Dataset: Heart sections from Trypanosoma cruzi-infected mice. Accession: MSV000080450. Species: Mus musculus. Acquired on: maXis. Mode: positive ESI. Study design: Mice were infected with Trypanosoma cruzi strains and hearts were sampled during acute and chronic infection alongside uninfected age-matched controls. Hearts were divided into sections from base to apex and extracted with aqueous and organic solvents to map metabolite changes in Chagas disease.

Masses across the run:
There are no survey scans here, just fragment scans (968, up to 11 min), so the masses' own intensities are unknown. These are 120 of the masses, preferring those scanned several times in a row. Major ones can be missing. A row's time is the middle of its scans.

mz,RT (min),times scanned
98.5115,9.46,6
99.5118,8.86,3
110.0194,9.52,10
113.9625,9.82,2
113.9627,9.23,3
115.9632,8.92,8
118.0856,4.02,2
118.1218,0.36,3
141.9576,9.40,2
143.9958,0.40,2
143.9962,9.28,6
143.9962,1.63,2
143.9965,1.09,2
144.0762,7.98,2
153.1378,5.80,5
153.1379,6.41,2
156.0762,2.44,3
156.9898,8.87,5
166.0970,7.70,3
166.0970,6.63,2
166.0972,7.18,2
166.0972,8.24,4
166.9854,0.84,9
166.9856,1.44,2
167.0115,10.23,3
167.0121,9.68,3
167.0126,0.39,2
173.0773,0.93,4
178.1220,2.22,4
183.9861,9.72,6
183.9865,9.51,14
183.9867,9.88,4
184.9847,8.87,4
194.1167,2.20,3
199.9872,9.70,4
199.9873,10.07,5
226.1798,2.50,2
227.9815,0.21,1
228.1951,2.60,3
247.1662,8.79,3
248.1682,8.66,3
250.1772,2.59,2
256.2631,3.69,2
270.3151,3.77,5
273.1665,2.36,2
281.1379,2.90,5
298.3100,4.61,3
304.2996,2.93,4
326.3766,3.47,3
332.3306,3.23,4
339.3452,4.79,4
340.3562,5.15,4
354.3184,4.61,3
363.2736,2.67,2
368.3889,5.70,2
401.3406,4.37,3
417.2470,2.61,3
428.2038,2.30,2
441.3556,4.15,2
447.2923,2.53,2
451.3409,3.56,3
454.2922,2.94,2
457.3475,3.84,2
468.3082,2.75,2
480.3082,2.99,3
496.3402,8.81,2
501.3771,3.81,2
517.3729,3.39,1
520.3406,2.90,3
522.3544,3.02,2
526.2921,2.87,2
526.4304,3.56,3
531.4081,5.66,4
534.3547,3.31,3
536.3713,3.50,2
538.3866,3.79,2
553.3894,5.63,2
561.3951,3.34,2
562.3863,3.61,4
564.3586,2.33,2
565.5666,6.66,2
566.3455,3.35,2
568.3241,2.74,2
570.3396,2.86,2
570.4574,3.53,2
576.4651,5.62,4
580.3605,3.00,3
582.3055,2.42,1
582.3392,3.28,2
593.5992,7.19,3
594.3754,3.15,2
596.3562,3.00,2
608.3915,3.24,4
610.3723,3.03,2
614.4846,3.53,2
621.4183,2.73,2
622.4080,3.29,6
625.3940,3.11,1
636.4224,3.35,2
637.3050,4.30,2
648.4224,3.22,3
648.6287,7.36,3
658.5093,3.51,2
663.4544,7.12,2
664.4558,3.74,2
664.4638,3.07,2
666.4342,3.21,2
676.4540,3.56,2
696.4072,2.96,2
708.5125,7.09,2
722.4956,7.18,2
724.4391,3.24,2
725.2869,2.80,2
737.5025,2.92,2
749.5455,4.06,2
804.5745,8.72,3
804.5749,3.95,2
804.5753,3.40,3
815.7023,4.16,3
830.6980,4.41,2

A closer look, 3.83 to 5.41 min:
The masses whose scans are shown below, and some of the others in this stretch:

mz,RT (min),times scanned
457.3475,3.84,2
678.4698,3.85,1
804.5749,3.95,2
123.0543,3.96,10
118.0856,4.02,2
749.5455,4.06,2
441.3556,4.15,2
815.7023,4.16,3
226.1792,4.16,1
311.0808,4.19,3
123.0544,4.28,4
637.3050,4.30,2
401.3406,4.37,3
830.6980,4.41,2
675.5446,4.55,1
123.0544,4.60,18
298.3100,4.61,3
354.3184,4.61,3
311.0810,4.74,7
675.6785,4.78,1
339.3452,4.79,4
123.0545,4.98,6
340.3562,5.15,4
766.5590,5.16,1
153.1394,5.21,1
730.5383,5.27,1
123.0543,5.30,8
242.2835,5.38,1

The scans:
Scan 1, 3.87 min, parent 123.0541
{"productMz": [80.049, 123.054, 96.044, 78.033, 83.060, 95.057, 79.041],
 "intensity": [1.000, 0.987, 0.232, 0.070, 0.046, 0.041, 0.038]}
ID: Losses from the precursor: HCN to 96.044, HNCO to 80.049. Likely Nicotinamide, NC(=O)c1cccnc1 (C6H6N2O, [M+H]+). Estimated probability 0.89. Class: Pyridines and derivatives.
Ranked candidates for C6H6N2O [M+H]+:
0.89 Nicotinamide, NC(=O)c1cccnc1
0.11 other

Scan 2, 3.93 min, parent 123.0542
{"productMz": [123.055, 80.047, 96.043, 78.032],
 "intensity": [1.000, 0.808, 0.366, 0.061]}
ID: Losses from the precursor: HCN to 96.043, HNCO to 80.047. Composition C6H7N2O+; not identified further. A better scan would help confirm this.

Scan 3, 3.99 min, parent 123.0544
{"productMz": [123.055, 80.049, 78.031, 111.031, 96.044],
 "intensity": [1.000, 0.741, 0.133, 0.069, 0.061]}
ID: Losses from the precursor: HNCO to 80.049. [M+H]+ of C6H6N2O; best candidate, uncertain: Nicotinamide, NC(=O)c1cccnc1. Estimated probability 0.65. Class: Pyridines and derivatives.
Ranked candidates for C6H6N2O [M+H]+:
0.65 Nicotinamide, NC(=O)c1cccnc1
0.35 other

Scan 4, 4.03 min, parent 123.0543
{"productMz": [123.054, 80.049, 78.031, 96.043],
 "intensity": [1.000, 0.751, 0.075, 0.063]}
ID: Losses from the precursor: HNCO to 80.049. Likely Nicotinamide, NC(=O)c1cccnc1 (C6H6N2O, [M+H]+). Estimated probability 0.89. Class: Pyridines and derivatives.
Ranked candidates for C6H6N2O [M+H]+:
0.89 Nicotinamide, NC(=O)c1cccnc1
0.11 other

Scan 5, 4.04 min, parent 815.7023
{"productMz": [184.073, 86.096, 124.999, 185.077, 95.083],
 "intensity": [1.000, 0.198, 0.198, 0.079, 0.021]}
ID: Level 3: SM 42:1;O2 | C47H95N2O6P | [M+H]+. Only the total of carbons and double bonds is known.

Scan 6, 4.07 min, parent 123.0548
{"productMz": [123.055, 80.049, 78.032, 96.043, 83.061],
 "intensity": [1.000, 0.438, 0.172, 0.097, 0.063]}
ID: Losses from the precursor: HCN to 96.043, HNCO to 80.049, CH3NO to 78.032. Fragment formulas: 80.049 C5H6N+, 78.032 C5H4N+. Likely Nicotinamide, NC(=O)c1cccnc1 (C6H6N2O, [M+H]+). Estimated probability 0.89. Class: Pyridines and derivatives.
Ranked candidates for C6H6N2O [M+H]+:
0.89 Nicotinamide, NC(=O)c1cccnc1
0.11 other

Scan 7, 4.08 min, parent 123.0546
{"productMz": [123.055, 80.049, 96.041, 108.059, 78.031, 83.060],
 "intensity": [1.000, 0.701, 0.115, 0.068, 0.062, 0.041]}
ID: Losses from the precursor: HNCO to 80.049. Likely Nicotinamide, NC(=O)c1cccnc1 (C6H6N2O, [M+H]+). Estimated probability 0.88.
Ranked candidates for C6H6N2O [M+H]+:
0.88 Nicotinamide, NC(=O)c1cccnc1
0.12 other

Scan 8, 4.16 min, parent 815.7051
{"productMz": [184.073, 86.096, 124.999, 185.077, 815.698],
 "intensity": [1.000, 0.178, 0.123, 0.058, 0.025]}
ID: SM 42:1;O2, C47H95N2O6P, [M+H]+; sphingomyelin by its class-specific fragments.

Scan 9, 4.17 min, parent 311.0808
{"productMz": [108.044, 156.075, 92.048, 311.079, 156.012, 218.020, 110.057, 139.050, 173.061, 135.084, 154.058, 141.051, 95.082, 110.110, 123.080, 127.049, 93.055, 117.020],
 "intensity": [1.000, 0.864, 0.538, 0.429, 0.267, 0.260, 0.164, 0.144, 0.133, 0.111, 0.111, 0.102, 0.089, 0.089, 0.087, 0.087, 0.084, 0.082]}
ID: [M+H]+ of C12H14N4O4S. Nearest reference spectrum Sulfadimethoxine, COc1cc(NS(=O)(=O)c2ccc(N)cc2)nc(OC)n1; the fit is partial, so an isomer is as likely. Class: Benzene and substituted derivatives.

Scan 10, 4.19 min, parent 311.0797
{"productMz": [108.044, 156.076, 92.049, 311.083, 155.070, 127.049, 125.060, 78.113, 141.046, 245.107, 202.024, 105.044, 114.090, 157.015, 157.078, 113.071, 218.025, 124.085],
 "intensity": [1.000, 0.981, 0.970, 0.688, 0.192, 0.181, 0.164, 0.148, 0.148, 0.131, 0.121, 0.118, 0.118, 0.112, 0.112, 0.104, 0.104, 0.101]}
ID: [M+H]+ of C12H14N4O4S. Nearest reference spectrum Sulfadimethoxine, COc1cc(NS(=O)(=O)c2ccc(N)cc2)nc(OC)n1; the fit is partial, so an isomer is as likely.

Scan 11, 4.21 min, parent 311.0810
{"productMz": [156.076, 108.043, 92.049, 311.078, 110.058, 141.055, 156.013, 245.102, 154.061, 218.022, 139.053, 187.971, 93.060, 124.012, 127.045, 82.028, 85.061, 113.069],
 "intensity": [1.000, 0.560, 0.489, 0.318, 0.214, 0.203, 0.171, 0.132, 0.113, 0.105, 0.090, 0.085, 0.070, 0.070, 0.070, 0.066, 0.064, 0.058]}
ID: Assigned product ions: 156.076 C6H10N3O2+, 141.055 C7H9O3+, 108.043 C6H6NO+, 92.049 C6H6N+. [M+H]+ of C12H14N4O4S. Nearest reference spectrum Sulfadimethoxine, COc1cc(NS(=O)(=O)c2ccc(N)cc2)nc(OC)n1; the fit is partial, so an isomer is as likely.

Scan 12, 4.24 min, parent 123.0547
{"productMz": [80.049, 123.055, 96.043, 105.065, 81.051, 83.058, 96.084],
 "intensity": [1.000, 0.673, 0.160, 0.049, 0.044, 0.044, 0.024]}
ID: Losses from the precursor: HCN to 96.043, HNCO to 80.049. Likely Nicotinamide, NC(=O)c1cccnc1 (C6H6N2O, [M+H]+). Estimated probability 0.87.
Ranked candidates for C6H6N2O [M+H]+:
0.87 Nicotinamide, NC(=O)c1cccnc1
0.13 other

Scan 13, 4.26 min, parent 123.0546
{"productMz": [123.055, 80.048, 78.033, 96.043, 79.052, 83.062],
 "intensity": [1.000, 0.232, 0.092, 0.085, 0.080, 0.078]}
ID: Losses from the precursor: HCN to 96.043, HNCO to 80.048, CH3NO to 78.033. Fragments: 80.048 C5H6N+, 78.033 C5H4N+. Likely Nicotinamide, NC(=O)c1cccnc1 (C6H6N2O, [M+H]+). Estimated probability 0.86.
Ranked candidates for C6H6N2O [M+H]+:
0.86 Nicotinamide, NC(=O)c1cccnc1
0.14 other

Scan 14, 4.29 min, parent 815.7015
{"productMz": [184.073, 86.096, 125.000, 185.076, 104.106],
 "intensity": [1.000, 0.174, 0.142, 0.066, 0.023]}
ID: [M+H]+ of SM 42:1;O2, C47H95N2O6P (rule-based lipid annotation).

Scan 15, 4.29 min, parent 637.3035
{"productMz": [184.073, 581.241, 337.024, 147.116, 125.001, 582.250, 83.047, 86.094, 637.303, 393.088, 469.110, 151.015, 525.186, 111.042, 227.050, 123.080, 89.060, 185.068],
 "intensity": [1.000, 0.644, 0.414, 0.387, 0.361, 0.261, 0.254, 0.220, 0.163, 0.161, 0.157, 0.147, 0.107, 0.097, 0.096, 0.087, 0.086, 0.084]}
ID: Losses from the precursor: C4H8 to 581.241. By mass alone: 89.060 C4H9O2+, 86.094 C5H12N+. No confident formula. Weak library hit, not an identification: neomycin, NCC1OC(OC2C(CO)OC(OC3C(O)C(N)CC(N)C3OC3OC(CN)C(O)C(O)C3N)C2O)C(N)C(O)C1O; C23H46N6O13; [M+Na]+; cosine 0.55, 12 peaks.

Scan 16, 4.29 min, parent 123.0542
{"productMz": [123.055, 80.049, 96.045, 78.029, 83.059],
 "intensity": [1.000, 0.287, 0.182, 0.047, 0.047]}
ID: Assigned ions: 96.045 C5H6NO+, 80.049 C5H6N+. Likely Nicotinamide, NC(=O)c1cccnc1 (C6H6N2O, [M+H]+). Estimated probability 0.85. Class: Pyridines and derivatives.
Ranked candidates for C6H6N2O [M+H]+:
0.85 Nicotinamide, NC(=O)c1cccnc1
0.15 other

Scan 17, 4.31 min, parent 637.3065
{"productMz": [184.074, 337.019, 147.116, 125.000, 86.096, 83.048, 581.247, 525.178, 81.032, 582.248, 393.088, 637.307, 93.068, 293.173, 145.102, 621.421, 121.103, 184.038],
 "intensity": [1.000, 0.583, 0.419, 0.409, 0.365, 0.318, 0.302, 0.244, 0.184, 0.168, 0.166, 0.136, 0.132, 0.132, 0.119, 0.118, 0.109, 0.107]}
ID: By mass alone: 86.096 C5H12N+. No confident formula. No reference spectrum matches.

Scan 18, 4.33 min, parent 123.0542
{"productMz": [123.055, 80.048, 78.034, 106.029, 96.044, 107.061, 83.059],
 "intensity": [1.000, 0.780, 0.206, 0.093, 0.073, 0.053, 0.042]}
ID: Losses from the precursor: HNCO to 80.048. Assigned product ions: 106.029 C6H4NO+, 96.044 C5H6NO+, 80.048 C5H6N+, 78.034 C5H4N+. Likely Nicotinamide, NC(=O)c1cccnc1 (C6H6N2O, [M+H]+). Estimated probability 0.89.
Ranked candidates for C6H6N2O [M+H]+:
0.89 Nicotinamide, NC(=O)c1cccnc1
0.11 other

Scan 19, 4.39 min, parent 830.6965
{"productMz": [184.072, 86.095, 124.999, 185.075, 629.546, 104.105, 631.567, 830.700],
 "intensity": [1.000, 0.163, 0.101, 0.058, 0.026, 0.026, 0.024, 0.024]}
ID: ether phosphatidylcholine; PC O-40:1; C48H96NO7P; [M+H]+.

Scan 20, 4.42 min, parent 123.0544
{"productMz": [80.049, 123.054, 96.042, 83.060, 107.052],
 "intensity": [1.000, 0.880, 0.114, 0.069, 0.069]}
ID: Losses from the precursor: HCN to 96.042, HNCO to 80.049. Likely formula C6H6N2O ([M+H]+, ion C6H7N2O+). Estimated probability 0.88.
Ranked candidates for C6H6N2O [M+H]+:
0.08 Nicotinamide, NC(=O)c1cccnc1
0.04 Isonicotinamide, NC(=O)c1ccncc1
0.88 other

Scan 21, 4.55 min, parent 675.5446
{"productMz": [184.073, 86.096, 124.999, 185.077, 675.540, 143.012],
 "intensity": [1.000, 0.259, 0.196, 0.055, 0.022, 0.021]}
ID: Lipid: SM 32:1;O2 (C37H75N2O6P, [M+H]+).

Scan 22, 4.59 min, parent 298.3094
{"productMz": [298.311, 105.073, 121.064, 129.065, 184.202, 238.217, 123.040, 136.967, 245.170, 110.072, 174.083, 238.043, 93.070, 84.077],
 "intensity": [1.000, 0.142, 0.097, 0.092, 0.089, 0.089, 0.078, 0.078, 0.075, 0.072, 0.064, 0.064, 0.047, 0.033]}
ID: Tentative composition C19H40NO+. A better scan would help confirm this.

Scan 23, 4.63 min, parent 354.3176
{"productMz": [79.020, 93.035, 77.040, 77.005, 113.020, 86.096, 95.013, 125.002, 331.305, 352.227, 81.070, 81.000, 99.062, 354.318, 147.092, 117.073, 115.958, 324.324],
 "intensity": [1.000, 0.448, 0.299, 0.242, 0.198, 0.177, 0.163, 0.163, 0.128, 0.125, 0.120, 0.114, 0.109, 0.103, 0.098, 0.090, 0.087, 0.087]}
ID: By mass alone: 86.096 C5H12N+, 81.070 C6H9+. Often a marker: 86.096 (leucine or isoleucine immonium); isomers are possible. No confident formula. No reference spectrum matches.

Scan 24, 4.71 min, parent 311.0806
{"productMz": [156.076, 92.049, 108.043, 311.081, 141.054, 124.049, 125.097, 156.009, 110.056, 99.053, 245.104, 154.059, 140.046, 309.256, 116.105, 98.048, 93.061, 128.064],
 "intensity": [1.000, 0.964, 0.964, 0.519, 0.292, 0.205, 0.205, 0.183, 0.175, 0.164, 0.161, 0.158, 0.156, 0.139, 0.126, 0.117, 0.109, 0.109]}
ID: Likely Sulfadimethoxine, COc1cc(NS(=O)(=O)c2ccc(N)cc2)nc(OC)n1 (C12H14N4O4S, [M+H]+). Estimated probability 0.75. Class: Benzene and substituted derivatives.
Ranked candidates for C12H14N4O4S [M+H]+:
0.75 Sulfadimethoxine, COc1cc(NS(=O)(=O)c2ccc(N)cc2)nc(OC)n1
0.15 sulphamoprine, COc1cc(OC)nc(NS(=O)(=O)c2ccc(N)cc2)n1
0.05 Sulfadoxine, COc1ncnc(NS(=O)(=O)c2ccc(N)cc2)c1OC
0.05 other

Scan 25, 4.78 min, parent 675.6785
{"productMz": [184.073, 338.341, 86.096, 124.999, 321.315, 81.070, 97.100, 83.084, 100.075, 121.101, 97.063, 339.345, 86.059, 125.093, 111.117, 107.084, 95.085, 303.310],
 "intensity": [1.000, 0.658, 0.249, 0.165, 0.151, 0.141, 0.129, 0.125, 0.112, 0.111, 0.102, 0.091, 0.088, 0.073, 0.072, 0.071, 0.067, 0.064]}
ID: The ion at 338.341 would be the monomer if this is a proton-bound dimer. By mass alone: 97.100 C7H13+, 86.096 C5H12N+, 86.059 C4H8NO+, 83.084 C6H11+, 81.070 C6H9+. No confident formula. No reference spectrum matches.

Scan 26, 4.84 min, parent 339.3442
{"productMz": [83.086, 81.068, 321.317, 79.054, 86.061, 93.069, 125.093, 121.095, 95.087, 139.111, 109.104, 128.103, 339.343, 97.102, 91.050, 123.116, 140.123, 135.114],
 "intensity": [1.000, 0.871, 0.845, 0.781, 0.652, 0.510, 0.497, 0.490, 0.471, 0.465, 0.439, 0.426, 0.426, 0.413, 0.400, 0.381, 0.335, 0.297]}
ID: By mass alone: 121.095 C4H13N2O2+, 97.102 C7H13+, 86.061 C4H8NO+, 83.086 C6H11+, 79.054 C6H7+. No confident formula. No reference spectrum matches.

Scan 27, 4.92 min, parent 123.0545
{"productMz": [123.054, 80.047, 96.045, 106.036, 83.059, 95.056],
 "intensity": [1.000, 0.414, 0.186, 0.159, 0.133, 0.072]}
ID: Losses from the precursor: HNCO to 80.047. Composition C6H7N2O+; not identified further. A better scan would help confirm this.

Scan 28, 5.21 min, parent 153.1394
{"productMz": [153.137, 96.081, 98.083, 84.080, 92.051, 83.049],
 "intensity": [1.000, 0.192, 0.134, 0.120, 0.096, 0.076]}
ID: Composition C9H17N2+; not identified further. Estimated probability 1.00.

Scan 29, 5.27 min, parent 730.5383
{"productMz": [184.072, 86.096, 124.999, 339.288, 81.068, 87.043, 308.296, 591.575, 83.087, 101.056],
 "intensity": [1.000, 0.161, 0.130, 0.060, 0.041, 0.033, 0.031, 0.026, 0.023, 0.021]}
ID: Fragments are those of a phosphatidylcholine. Mass fits PC 32:2, C40H76NO8P, as [M+H]+.

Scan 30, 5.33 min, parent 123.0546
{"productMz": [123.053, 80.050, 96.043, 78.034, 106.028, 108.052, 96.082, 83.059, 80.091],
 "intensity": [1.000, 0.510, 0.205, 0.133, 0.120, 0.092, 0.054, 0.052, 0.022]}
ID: Losses from the precursor: NH3 to 106.028, HCN to 96.043, CH3NO to 78.034. Likely Nicotinamide, NC(=O)c1cccnc1 (C6H6N2O, [M+H]+). Estimated probability 0.87. Class: Pyridines and derivatives.
Ranked candidates for C6H6N2O [M+H]+:
0.87 Nicotinamide, NC(=O)c1cccnc1
0.13 other

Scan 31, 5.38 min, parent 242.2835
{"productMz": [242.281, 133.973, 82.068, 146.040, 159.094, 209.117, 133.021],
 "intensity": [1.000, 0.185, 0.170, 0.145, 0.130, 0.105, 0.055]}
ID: Tentative composition C16H36N+.

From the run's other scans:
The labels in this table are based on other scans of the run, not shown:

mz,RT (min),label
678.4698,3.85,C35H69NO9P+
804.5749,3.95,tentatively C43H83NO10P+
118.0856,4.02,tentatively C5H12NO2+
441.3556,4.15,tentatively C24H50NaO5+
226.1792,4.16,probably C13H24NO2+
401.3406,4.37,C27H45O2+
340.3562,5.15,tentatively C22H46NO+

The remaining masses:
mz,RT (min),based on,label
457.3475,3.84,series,"likely an ethoxylated polymer, in a series with steps of C2H4O"
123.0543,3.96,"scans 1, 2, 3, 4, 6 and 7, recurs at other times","likely Nicotinamide, C6H6N2O [M+H]+ (perhaps background, or a peak's tail)"
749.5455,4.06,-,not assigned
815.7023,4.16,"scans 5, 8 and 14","SM 42:1;O2, C47H95N2O6P [M+H]+"
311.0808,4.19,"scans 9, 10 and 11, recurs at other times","tentatively Sulfadimethoxine or an isomer, C12H14N4O4S [M+H]+, often an added standard (perhaps background, or a peak's tail)"
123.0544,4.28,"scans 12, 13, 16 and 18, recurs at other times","likely Nicotinamide, C6H6N2O [M+H]+ (perhaps background, or a peak's tail)"
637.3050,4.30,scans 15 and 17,not assigned
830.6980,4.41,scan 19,"PC O-40:1, C48H96NO7P [M+H]+"
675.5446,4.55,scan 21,"SM 32:1;O2, C37H75N2O6P [M+H]+"
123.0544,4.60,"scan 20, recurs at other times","probably C6H6N2O [M+H]+ (perhaps background, or a peak's tail)"
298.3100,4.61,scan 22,tentatively C19H40NO+
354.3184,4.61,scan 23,not assigned
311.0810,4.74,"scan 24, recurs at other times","likely Sulfadimethoxine, C12H14N4O4S [M+H]+, often an added standard (perhaps background, or a peak's tail)"
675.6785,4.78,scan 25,not assigned
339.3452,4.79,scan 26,not assigned
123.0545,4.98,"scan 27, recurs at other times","probably C6H7N2O+ (perhaps background, or a peak's tail)"
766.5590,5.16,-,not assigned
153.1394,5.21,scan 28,C9H17N2+
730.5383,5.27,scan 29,"PC 32:2, C40H76NO8P [M+H]+"
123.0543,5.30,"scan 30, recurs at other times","likely Nicotinamide, C6H6N2O [M+H]+ (perhaps background, or a peak's tail)"
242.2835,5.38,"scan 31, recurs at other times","tentatively C16H36N+ (perhaps background, or a peak's tail)"